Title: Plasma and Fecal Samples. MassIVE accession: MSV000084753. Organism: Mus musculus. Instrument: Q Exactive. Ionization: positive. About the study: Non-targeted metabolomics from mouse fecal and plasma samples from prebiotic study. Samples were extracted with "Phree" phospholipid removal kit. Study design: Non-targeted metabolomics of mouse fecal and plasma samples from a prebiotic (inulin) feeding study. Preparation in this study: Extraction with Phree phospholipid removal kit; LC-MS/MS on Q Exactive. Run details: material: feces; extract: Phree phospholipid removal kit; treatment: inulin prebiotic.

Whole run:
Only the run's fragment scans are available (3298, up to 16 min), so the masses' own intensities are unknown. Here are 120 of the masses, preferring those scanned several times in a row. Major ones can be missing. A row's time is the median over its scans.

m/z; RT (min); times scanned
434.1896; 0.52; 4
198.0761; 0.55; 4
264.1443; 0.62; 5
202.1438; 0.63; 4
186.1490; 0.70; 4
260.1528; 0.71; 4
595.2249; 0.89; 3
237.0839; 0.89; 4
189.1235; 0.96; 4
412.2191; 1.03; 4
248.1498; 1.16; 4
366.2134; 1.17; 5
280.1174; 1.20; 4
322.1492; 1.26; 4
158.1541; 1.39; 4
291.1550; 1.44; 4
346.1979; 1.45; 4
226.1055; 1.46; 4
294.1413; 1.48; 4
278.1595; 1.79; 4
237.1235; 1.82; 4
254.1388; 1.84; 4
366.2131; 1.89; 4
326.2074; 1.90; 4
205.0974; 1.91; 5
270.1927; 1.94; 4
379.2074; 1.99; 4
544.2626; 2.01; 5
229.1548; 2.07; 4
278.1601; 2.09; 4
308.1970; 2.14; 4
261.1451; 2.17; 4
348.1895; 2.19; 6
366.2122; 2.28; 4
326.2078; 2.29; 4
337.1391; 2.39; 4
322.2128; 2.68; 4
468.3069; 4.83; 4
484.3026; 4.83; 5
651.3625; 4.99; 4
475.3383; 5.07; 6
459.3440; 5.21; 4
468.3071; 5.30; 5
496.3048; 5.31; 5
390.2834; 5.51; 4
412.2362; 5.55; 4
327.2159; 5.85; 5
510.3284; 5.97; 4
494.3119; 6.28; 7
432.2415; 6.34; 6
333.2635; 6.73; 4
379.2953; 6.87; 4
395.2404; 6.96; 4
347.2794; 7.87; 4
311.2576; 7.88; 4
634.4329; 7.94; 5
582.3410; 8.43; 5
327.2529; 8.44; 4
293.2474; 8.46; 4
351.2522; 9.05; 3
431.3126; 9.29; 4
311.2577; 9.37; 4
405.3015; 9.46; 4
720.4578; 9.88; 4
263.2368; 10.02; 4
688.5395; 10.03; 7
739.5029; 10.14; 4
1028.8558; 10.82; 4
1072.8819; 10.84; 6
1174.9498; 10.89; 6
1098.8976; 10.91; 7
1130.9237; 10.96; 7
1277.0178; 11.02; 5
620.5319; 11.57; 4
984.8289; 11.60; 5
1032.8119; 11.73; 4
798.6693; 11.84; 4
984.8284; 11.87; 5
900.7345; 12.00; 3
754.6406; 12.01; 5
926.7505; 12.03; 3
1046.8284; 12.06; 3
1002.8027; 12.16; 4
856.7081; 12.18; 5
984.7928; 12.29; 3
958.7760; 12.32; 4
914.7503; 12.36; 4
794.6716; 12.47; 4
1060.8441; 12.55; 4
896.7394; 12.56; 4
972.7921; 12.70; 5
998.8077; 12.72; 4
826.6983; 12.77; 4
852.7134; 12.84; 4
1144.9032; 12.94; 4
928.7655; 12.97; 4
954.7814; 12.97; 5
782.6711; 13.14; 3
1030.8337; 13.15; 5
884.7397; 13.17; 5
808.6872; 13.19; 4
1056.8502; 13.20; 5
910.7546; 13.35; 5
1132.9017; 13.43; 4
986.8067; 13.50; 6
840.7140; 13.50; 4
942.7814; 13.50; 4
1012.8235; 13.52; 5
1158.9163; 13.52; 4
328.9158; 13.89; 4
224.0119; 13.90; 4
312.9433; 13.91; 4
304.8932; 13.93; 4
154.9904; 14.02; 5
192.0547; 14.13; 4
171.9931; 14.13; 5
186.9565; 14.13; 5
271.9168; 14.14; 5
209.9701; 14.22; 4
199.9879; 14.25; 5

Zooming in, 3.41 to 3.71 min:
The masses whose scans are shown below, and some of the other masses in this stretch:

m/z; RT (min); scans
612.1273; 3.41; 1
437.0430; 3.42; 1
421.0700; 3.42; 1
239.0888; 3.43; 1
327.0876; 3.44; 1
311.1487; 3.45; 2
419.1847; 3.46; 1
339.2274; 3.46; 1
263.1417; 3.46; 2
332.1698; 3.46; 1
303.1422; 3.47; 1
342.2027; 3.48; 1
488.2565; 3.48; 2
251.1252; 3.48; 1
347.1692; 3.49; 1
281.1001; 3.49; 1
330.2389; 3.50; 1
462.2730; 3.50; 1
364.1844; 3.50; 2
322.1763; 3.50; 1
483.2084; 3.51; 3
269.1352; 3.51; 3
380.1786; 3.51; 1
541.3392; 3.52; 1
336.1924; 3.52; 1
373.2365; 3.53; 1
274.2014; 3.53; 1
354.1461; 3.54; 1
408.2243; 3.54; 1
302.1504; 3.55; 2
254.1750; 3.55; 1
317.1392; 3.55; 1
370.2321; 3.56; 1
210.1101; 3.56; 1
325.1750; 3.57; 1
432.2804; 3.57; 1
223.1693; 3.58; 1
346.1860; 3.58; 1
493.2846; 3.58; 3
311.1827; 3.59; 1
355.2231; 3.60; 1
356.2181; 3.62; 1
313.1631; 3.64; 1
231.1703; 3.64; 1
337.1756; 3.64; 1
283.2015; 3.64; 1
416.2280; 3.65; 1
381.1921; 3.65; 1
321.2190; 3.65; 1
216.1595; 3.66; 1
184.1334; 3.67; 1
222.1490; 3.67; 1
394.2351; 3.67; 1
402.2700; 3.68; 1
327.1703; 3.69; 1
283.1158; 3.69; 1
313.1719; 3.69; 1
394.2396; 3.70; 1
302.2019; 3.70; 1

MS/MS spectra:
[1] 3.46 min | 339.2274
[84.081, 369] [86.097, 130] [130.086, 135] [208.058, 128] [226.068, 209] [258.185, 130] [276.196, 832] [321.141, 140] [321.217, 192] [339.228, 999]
Ion formula probably C18H31N2O4+.
Peak formulas, by exact mass: m/z 84.081 C5H10N+; m/z 86.097 C5H12N+; m/z 130.086 C6H12NO2+; m/z 258.185 C17H24NO+; m/z 276.196 C17H26NO2+ (loss of CH5NO2); m/z 321.217 C18H29N2O3+ (loss of H2O); m/z 339.228 C18H31N2O4+ (precursor)

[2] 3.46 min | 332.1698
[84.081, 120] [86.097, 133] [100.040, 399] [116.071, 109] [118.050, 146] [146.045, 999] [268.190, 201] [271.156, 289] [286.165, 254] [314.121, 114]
Losses from the precursor: CH2O2 to 286.165. Small ions: 118.050 C4H8NO3+, 116.071 C5H10NO2+, 100.040 C4H6NO2+, 86.097 C5H12N+, 84.081 C5H10N+. No confident formula. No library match.

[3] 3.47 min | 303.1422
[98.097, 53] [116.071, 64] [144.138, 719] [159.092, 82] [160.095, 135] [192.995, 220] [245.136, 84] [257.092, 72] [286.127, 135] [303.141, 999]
Small ions: 159.092 C10H11N2+, 144.138 C8H18NO+, 116.071 C5H10NO2+, 98.097 C6H12N+. No confident formula. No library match.

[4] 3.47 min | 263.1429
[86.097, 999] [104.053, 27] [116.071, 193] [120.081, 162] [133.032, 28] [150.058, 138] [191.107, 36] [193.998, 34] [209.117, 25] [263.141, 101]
Tentative: Leu-met (C11H22N2O3S, [M+H]+), CSCCC(NC(=O)C(N)CC(C)C)C(=O)O, or a close isomer. Ambiguous: H-Ile-Met-OH (CCC(C)C(N)C(=O)NC(CCSC)C(=O)O) fits too. (Organic acids and derivatives > Carboxylic acids and derivatives).
Peak formulas, by exact mass: m/z 86.097 C5H12N+ (loss of C6H11NO3S); m/z 104.053 C4H10NS+ (loss of C7H13NO3); m/z 116.071 C5H10NO2+ (loss of C6H13NOS); m/z 120.081 C8H10N+; m/z 133.032 C5H9O2S+ (loss of C6H14N2O); m/z 150.058 C5H12NO2S+ (loss of C6H11NO); m/z 263.141 C11H23N2O3S+ (precursor)

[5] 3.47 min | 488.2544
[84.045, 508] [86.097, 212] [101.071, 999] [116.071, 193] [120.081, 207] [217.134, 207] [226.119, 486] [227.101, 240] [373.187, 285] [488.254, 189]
Small ions: 120.081 C8H10N+, 116.071 C5H10NO2+, 101.071 C4H9N2O+, 86.097 C5H12N+, 84.045 C4H6NO+. Commonly read as 120.081 (phenylalanine immonium), 86.097 (leucine or isoleucine immonium), 84.045 (glutamate or glutamine fragment), though other structures fit. No confident formula. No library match.

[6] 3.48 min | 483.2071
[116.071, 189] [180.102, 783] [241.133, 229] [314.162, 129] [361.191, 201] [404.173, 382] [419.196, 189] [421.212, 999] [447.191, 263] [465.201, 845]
Likely calcium adduct ion: CaC18H36N4O7Na+.

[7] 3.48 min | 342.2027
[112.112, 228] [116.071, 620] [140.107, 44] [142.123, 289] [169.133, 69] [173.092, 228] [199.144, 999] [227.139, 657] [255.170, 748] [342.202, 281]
Ion C16H28N3O5+, likely [M+H]+ of C16H27N3O5; structure open.
Peak formulas, by exact mass: m/z 112.112 C7H14N+; m/z 116.071 C5H10NO2+; m/z 140.107 C8H14NO+; m/z 142.123 C8H16NO+; m/z 169.133 C9H17N2O+ (loss of C7H11NO4); m/z 173.092 C7H13N2O3+ (loss of C9H15NO2); m/z 199.144 C10H19N2O2+ (loss of C6H9NO3); m/z 227.139 C11H19N2O3+ (loss of C5H9NO2); m/z 255.170 C13H23N2O3+ (loss of C3H5NO2); m/z 342.202 C16H28N3O5+ (precursor)

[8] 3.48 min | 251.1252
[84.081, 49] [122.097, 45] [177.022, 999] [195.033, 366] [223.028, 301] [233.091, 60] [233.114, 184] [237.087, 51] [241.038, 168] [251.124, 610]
Ion C12H20NaO4+, likely [M+Na]+ of C12H20O4; structure open. Much of the strong signal is not assigned to this ion.

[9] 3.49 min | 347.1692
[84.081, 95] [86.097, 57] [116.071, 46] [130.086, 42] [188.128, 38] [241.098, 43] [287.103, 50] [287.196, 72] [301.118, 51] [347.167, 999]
Small ions: 130.086 C6H12NO2+, 116.071 C5H10NO2+, 86.097 C5H12N+, 84.081 C5H10N+. Commonly read as 86.097 (leucine or isoleucine immonium), 84.081 (lysine or pipecolate immonium), though other structures fit. No confident formula. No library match.

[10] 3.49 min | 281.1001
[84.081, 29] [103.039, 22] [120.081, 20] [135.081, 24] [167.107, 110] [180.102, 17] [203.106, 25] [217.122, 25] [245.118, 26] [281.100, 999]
Small ions: 135.081 C9H11O+, 120.081 C8H10N+, 103.039 C4H7O3+, 84.081 C5H10N+. Commonly read as 120.081 (phenylalanine immonium), 84.081 (lysine or pipecolate immonium), though other structures fit. No confident formula. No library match.

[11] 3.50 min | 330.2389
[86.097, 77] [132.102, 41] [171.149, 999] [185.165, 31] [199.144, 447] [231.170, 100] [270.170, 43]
Ion C16H32N3O4+, likely [M+H]+ of C16H31N3O4; structure open.
Peak formulas, by exact mass: m/z 86.097 C5H12N+; m/z 132.102 C6H14NO2+ (loss of C10H18N2O2); m/z 171.149 C9H19N2O+ (loss of C7H13NO3); m/z 199.144 C10H19N2O2+ (loss of C6H13NO2); m/z 231.170 C11H23N2O3+ (loss of C5H9NO); m/z 270.170 C14H24NO4+ (loss of C2H8N2)
Candidates for C16H31N3O4 [M+H]+, with the chance of each: Val-Val-Ile, CCC(C)C(NC(=O)C(NC(=O)C(N)C(C)C)C(C)C)C(=O)O 25%; Val-Val-Leu, CC(C)CC(NC(=O)C(NC(=O)C(N)C(C)C)C(C)C)C(=O)O 16%; not listed 59%

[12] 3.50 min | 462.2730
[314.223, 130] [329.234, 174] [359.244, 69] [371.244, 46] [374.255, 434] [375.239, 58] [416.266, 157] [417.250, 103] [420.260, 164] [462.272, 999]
No confident formula. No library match.

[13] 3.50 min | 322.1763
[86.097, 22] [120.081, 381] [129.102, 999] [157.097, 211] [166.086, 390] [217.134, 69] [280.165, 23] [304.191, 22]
Ion C16H24N3O4+, likely [M+H]+ of C16H23N3O4; structure open.
Peak formulas, by exact mass: m/z 120.081 C8H10N+; m/z 129.102 C6H13N2O+ (loss of C10H11NO3); m/z 157.097 C7H13N2O2+ (loss of C9H11NO2); m/z 166.086 C9H12NO2+ (loss of C7H12N2O2); m/z 217.134 C13H17N2O+ (loss of C3H7NO3)

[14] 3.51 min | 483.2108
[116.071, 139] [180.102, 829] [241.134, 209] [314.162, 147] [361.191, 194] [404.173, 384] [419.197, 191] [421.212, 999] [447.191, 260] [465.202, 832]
Ion C26H31N2O7+, likely [M+H]+ of C26H30N2O7; structure open.
Peak formulas, by exact mass: m/z 116.071 C5H10NO2+; m/z 180.102 C10H14NO2+; m/z 241.134 C15H17N2O+; m/z 314.162 C18H22N2O3+•; m/z 361.191 C23H25N2O2+ (loss of C3H6O5); m/z 404.173 C24H24N2O4+•; m/z 419.197 C25H27N2O4+ (loss of CH2O2 + H2O); m/z 421.212 C25H29N2O4+ (loss of CH2O3); m/z 447.191 C26H27N2O5+ (loss of 2 H2O); m/z 465.202 C26H29N2O6+ (loss of H2O)

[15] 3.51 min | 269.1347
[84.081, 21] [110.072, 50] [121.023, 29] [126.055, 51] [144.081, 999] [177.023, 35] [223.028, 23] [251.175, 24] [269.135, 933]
No confident formula. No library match.

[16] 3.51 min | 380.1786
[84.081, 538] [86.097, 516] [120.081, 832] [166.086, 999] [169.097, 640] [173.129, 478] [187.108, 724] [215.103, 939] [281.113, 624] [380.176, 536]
Small ions: 173.129 C8H17N2O2+, 169.097 C8H13N2O2+, 120.081 C8H10N+, 86.097 C5H12N+, 84.081 C5H10N+. Commonly read as 120.081 (phenylalanine immonium), 86.097 (leucine or isoleucine immonium), 84.081 (lysine or pipecolate immonium), though other structures fit. Formula candidates: C16H27N3NaO6+ 0.15. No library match.

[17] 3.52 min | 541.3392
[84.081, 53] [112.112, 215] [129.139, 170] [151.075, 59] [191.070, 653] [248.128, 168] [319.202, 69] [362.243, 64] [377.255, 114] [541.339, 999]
Ion C30H45N4O5+, likely [M+H]+ of C30H44N4O5; structure open.
Peak formulas, by exact mass: m/z 84.081 C5H10N+; m/z 112.112 C7H14N+; m/z 129.139 C7H17N2+; m/z 151.075 C9H11O2+; m/z 191.070 C11H11O3+; m/z 248.128 C14H18NO3+; m/z 319.202 C18H27N2O3+; m/z 362.243 C20H32N3O3+ (loss of C10H13NO2); m/z 377.255 C20H33N4O3+ (loss of C10H12O2); m/z 541.339 C30H45N4O5+ (precursor)

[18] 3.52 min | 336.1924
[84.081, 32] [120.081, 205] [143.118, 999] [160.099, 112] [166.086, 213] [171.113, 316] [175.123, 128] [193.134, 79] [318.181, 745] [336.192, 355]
Ion C17H26N3O4+, likely [M+H]+ of C17H25N3O4; structure open.
Peak formulas, by exact mass: m/z 120.081 C8H10N+; m/z 143.118 C7H15N2O+ (loss of C10H11NO3); m/z 160.099 C10H12N2+•; m/z 166.086 C9H12NO2+ (loss of C8H14N2O2); m/z 171.113 C8H15N2O2+ (loss of C9H11NO2); m/z 175.123 C11H15N2+ (loss of C6H11NO4); m/z 193.134 C11H17N2O+ (loss of C6H9NO3); m/z 318.181 C17H24N3O3+ (loss of H2O); m/z 336.192 C17H26N3O4+ (precursor)
Candidates for C17H25N3O4 [M+H]+, with the chance of each: Gly-Leu-Phe, CC(C)CC(NC(=O)CN)C(=O)NC(Cc1ccccc1)C(=O)O 13%; CC(C)CC(N)C(=O)N(C(=O)CN)C(Cc1ccccc1)C(=O)O 4%; not listed 83%

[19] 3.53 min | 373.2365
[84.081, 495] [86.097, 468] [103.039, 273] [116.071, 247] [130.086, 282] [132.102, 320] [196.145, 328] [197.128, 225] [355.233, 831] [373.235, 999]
Small ions: 132.102 C6H14NO2+, 130.086 C6H12NO2+, 116.071 C5H10NO2+, 103.039 C4H7O3+, 86.097 C5H12N+, 84.081 C5H10N+. Commonly read as 86.097 (leucine or isoleucine immonium), 84.081 (lysine or pipecolate immonium), though other structures fit. No confident formula. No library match.

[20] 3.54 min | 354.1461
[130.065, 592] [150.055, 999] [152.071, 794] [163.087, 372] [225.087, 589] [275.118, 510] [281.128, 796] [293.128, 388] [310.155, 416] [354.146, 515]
Ion C19H20N3O4+, likely [M+H]+ of C19H19N3O4; structure open.
Peak formulas, by exact mass: m/z 130.065 C9H8N+; m/z 150.055 C8H8NO2+; m/z 152.071 C8H10NO2+; m/z 163.087 C9H11N2O+ (loss of C10H9NO3); m/z 225.087 C10H13N2O4+ (loss of C9H7N); m/z 275.118 C18H15N2O+ (loss of CH5NO3); m/z 281.128 C17H17N2O2+ (loss of C2H3NO2); m/z 293.128 C18H17N2O2+ (loss of CH3NO2); m/z 310.155 C18H20N3O2+ (loss of CO2); m/z 354.146 C19H20N3O4+ (precursor)
Candidates for C19H19N3O4 [M+H]+, with the chance of each: Cc1ncc(CO)c(C2NC(C(=O)O)Cc3c2[nH]c2ccccc32)c1O 46%; Cc1ncc(CO)c(C=NC(Cc2c[nH]c3ccccc23)C(=O)O)c1O 9%; O=C(O)C1=CC(=CC=NC(Cc2c[nH]c3ccccc23)C(=O)O)CCN1 3%; not listed 42%

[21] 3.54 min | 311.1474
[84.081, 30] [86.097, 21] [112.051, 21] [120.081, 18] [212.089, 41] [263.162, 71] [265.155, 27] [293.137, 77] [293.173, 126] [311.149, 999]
Losses from the precursor: H2O to 293.137. Small ions: 120.081 C8H10N+, 112.051 C4H6N3O+, 86.097 C5H12N+, 84.081 C5H10N+. Commonly read as 86.097 (leucine or isoleucine immonium), 84.081 (lysine or pipecolate immonium), though other structures fit. No confident formula. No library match.

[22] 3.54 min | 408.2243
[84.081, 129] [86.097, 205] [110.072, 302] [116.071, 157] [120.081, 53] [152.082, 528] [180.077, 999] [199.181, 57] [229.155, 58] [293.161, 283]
Ion C19H30N5O5+, likely [M+H]+ of C19H29N5O5; structure open.
Peak formulas, by exact mass: m/z 84.081 C5H10N+; m/z 86.097 C5H12N+; m/z 110.072 C5H8N3+; m/z 116.071 C5H10NO2+; m/z 120.081 C8H10N+; m/z 152.082 C7H10N3O+; m/z 180.077 C8H10N3O2+; m/z 199.181 C11H23N2O+; m/z 229.155 C11H21N2O3+ (loss of C8H9N3O2); m/z 293.161 C14H21N4O3+ (loss of C5H9NO2)
Candidates for C19H29N5O5 [M+H]+, with the chance of each: CC(=O)NC(Cc1cnc[nH]1)C(=O)NC(CC(C)C)C(=O)N1CCCC1C(=O)O (in silico) 13%; CCC(C)C(NC(=O)C(Cc1cnc[nH]1)NC(C)=O)C(=O)N1CCCC1C(=O)O (in silico) 6%; not listed 81%

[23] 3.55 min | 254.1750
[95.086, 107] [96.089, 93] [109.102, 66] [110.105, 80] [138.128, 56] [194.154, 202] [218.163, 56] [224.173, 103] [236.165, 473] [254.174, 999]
Losses from the precursor: H2O to 236.165, C2H4O2 to 194.154. Formula candidates: C14H24NO3+ 0.95. If right, neutral C14H23NO3, [M+H]+. Under C14H24NO3+: assigned ions: 236.165 C14H22NO2+, 194.154 C12H20NO+, 138.128 C9H16N+, 109.102 C8H13+, 95.086 C7H11+. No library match.

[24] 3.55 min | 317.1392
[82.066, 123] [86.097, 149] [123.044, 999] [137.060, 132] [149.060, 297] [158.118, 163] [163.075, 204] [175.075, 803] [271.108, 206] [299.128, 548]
Losses from the precursor: H2O to 299.128. Small ions: 158.118 C8H16NO2+, 123.044 C7H7O2+, 86.097 C5H12N+, 82.066 C5H8N+. No confident formula. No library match.

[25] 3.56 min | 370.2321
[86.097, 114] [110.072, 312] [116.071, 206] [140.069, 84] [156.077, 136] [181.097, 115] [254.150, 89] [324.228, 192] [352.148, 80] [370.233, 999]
Ion formula probably C18H32N3O5+. A better scan would help confirm this.
Peak formulas, by exact mass: m/z 86.097 C5H12N+; m/z 110.072 C5H8N3+; m/z 116.071 C5H10NO2+; m/z 156.077 C6H10N3O2+; m/z 181.097 C9H13N2O2+ (loss of C9H19NO3); m/z 254.150 C12H20N3O3+ (loss of C6H12O2); m/z 324.228 C17H30N3O3+ (loss of CH2O2); m/z 370.233 C18H32N3O5+ (precursor)

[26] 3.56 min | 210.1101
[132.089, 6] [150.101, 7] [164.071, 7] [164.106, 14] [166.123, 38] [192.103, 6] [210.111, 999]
The ion is C9H17NNaO3+. Another ion of the same compound would help confirm this.

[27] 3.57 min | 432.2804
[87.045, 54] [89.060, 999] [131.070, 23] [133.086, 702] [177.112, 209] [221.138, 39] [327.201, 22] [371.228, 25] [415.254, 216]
Likely Nonaethylene glycol, OCCOCCOCCOCCOCCOCCOCCOCCOCCO (C18H38O10, [M+NH4]+). Class: Organooxygen compounds.
Peak formulas, by exact mass: m/z 87.045 C4H7O2+; m/z 89.060 C4H9O2+ (piece *CCOCCO); m/z 133.086 C6H13O3+ (piece *CCOCCOCCO); m/z 177.112 C8H17O4+ (piece *CCOCCOCCOCCO); m/z 415.254 C18H39O10+ (loss of NH3)
Candidates for C18H38O10 [M+NH4]+, with the chance of each: Nonaethylene glycol, OCCOCCOCCOCCOCCOCCOCCOCCOCCO 88%; not listed 12%

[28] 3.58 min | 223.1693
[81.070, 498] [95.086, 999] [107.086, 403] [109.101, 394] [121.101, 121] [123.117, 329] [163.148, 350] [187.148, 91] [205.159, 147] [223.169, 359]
The ion is C14H23O2+.
Peak formulas, by exact mass: m/z 81.070 C6H9+ (loss of C8H14O2); m/z 95.086 C7H11+ (loss of C7H12O2); m/z 107.086 C8H11+ (loss of C6H12O2); m/z 109.101 C8H13+ (loss of C6H10O2); m/z 121.101 C9H13+ (loss of C5H10O2); m/z 123.117 C9H15+ (loss of C5H8O2); m/z 163.148 C12H19+ (loss of C2H4O2); m/z 187.148 C14H19+ (loss of 2 H2O); m/z 205.159 C14H21O+ (loss of H2O); m/z 223.169 C14H23O2+ (precursor)

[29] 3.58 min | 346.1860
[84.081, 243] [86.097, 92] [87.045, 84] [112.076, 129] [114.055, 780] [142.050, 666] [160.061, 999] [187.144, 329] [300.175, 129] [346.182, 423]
Small ions: 142.050 C6H8NO3+, 114.055 C5H8NO2+, 112.076 C6H10NO+, 87.045 C4H7O2+, 86.097 C5H12N+, 84.081 C5H10N+. Commonly read as 84.081 (lysine or pipecolate immonium), though other structures fit. No confident formula. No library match.

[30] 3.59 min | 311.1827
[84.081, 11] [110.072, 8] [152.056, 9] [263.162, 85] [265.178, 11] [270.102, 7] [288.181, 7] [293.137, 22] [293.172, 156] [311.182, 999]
Ion formula probably C15H28NaO5+.
Peak formulas, by exact mass: m/z 263.162 C14H24NaO3+ (loss of CH4O2); m/z 265.178 C14H26NaO3+ (loss of CH2O2); m/z 293.172 C15H26NaO4+ (loss of H2O); m/z 311.182 C15H28NaO5+ (precursor)

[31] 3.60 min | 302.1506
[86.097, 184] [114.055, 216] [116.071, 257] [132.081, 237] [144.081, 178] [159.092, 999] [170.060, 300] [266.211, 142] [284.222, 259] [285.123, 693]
Tentative: trp-pro (C16H19N3O3, [M+H]+), [nH]1cc(CC(N)C(=O)N2CCCC2C(=O)O)c2ccccc12, or a close isomer.
Peak formulas, by exact mass: m/z 132.081 C9H10N+ (loss of C7H10N2O3); m/z 144.081 C10H10N+ (loss of C6H10N2O3); m/z 159.092 C10H11N2+ (loss of C6H9NO3); m/z 170.060 C11H8NO+ (loss of C5H12N2O2); m/z 285.123 C16H17N2O3+ (loss of NH3)

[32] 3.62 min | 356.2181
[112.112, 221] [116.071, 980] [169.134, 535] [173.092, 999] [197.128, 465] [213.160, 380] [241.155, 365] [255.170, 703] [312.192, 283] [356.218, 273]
Ion formula probably C17H30N3O5+.
Peak formulas, by exact mass: m/z 112.112 C7H14N+; m/z 116.071 C5H10NO2+; m/z 169.134 C9H17N2O+ (loss of C8H13NO4); m/z 173.092 C7H13N2O3+ (loss of C10H17NO2); m/z 197.128 C10H17N2O2+ (loss of C7H13NO3); m/z 213.160 C11H21N2O2+ (loss of C6H9NO3); m/z 241.155 C12H21N2O3+ (loss of C5H9NO2); m/z 255.170 C13H23N2O3+ (loss of C4H7NO2); m/z 312.192 C15H26N3O4+ (loss of C2H4O); m/z 356.218 C17H30N3O5+ (precursor)

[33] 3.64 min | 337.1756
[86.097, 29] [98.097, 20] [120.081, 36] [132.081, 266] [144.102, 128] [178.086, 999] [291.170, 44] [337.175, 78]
Ion C17H25N2O5+, likely [M+H]+ of C17H24N2O5; structure open.
Peak formulas, by exact mass: m/z 132.081 C9H10N+; m/z 144.102 C7H14NO2+ (loss of C10H11NO3); m/z 178.086 C10H12NO2+ (loss of C7H13NO3); m/z 291.170 C16H23N2O3+ (loss of CH2O2); m/z 337.175 C17H25N2O5+ (precursor)
Candidates for C17H24N2O5 [M+H]+, with the chance of each: CC(C)CC(NC(=O)C(Cc1ccccc1)NCC(=O)O)C(=O)O 49%; CC(C)CC(NC(=O)CNC(Cc1ccccc1)C(=O)O)C(=O)O (in silico) 5%; not listed 46%

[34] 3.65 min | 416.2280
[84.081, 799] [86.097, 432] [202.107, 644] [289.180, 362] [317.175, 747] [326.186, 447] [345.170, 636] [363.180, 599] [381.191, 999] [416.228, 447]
The ion is C20H34NO8+.
Peak formulas, by exact mass: m/z 202.107 C9H16NO4+; m/z 289.180 C18H25O3+; m/z 317.175 C19H25O4+; m/z 345.170 C20H25O5+; m/z 363.180 C20H27O6+ (loss of 2 H2O + NH3); m/z 381.191 C20H29O7+ (loss of H2O + NH3); m/z 416.228 C20H34NO8+ (precursor)

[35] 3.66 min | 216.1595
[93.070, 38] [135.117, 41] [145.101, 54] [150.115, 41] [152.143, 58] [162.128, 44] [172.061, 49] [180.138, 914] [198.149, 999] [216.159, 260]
Ion C11H22NO3+, likely [M+H]+ of C11H21NO3; structure open.
Peak formulas, by exact mass: m/z 135.117 C10H15+; m/z 145.101 C11H13+; m/z 152.143 C10H18N+ (loss of CH2O2 + H2O); m/z 162.128 C11H16N+ (loss of 3 H2O); m/z 180.138 C11H18NO+ (loss of 2 H2O); m/z 198.149 C11H20NO2+ (loss of H2O); m/z 216.159 C11H22NO3+ (precursor)

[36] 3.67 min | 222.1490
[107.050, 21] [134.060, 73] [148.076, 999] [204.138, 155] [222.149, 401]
The ion is C13H20NO2+.
Peak formulas, by exact mass: m/z 134.060 C8H8NO+ (loss of C5H12O); m/z 148.076 C9H10NO+ (loss of C4H10O); m/z 204.138 C13H18NO+ (loss of H2O); m/z 222.149 C13H20NO2+ (precursor)

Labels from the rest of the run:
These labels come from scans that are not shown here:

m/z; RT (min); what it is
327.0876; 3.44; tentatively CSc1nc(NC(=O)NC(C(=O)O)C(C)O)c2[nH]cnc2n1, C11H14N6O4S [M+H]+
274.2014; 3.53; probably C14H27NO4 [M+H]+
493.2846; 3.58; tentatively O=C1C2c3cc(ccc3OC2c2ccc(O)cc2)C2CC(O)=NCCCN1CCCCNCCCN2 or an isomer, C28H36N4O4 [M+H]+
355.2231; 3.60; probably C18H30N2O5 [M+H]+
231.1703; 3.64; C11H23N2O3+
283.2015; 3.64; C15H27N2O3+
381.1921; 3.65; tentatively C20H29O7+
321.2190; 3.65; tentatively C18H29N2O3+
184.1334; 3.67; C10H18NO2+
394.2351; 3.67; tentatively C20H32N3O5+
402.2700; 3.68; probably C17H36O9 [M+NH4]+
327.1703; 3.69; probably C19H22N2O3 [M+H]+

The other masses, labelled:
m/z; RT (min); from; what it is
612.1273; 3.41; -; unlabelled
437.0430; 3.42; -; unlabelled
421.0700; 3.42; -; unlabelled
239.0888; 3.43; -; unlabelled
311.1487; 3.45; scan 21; unlabelled
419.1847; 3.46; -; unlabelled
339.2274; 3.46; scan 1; tentatively C18H31N2O4+
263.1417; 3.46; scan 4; tentatively Leu-met or an isomer, C11H22N2O3S [M+H]+
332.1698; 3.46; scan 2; unlabelled
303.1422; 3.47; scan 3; unlabelled
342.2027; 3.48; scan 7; probably C16H27N3O5 [M+H]+
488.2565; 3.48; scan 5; unlabelled
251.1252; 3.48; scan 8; probably C12H20O4 [M+Na]+ (the spectrum may be mixed)
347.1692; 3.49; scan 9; unlabelled
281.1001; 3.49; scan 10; unlabelled
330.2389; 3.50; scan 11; probably C16H31N3O4 [M+H]+
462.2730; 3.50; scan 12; unlabelled
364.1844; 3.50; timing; probably [M+Na]+ of the molecule that gives 342.2027 (C16H27N3O5)
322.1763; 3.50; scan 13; probably C16H23N3O4 [M+H]+
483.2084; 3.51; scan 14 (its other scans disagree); probably C26H30N2O7 [M+H]+
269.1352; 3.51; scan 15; unlabelled
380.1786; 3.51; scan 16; unlabelled
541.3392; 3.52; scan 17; probably C30H44N4O5 [M+H]+
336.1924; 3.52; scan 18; probably C17H25N3O4 [M+H]+
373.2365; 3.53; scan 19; unlabelled
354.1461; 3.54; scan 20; probably C19H19N3O4 [M+H]+
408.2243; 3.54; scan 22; probably C19H29N5O5 [M+H]+
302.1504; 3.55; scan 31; tentatively trp-pro or an isomer, C16H19N3O3 [M+H]+
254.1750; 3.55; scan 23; unlabelled
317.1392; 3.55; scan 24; unlabelled
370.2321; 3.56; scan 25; tentatively C18H32N3O5+
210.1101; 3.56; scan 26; probably C9H17NNaO3+
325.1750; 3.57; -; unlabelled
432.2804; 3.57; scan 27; likely Nonaethylene glycol, C18H38O10 [M+NH4]+, usually a lab contaminant
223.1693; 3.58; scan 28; C14H23O2+
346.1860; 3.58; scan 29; unlabelled
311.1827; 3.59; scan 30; tentatively C15H28NaO5+
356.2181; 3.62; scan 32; tentatively C17H30N3O5+
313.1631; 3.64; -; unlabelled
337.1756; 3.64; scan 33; probably C17H24N2O5 [M+H]+
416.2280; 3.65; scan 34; C20H34NO8+
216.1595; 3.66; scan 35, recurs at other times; probably C11H21NO3 [M+H]+ (perhaps background, or a peak's tail)
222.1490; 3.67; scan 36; C13H20NO2+
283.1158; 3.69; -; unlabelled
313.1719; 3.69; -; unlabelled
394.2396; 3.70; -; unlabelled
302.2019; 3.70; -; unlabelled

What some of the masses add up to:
- At 3.48 min, 2 masses probably come from one molecule, C16H27N3O5: 342.2027 [M+H]+ and 364.1844 [M+Na]+.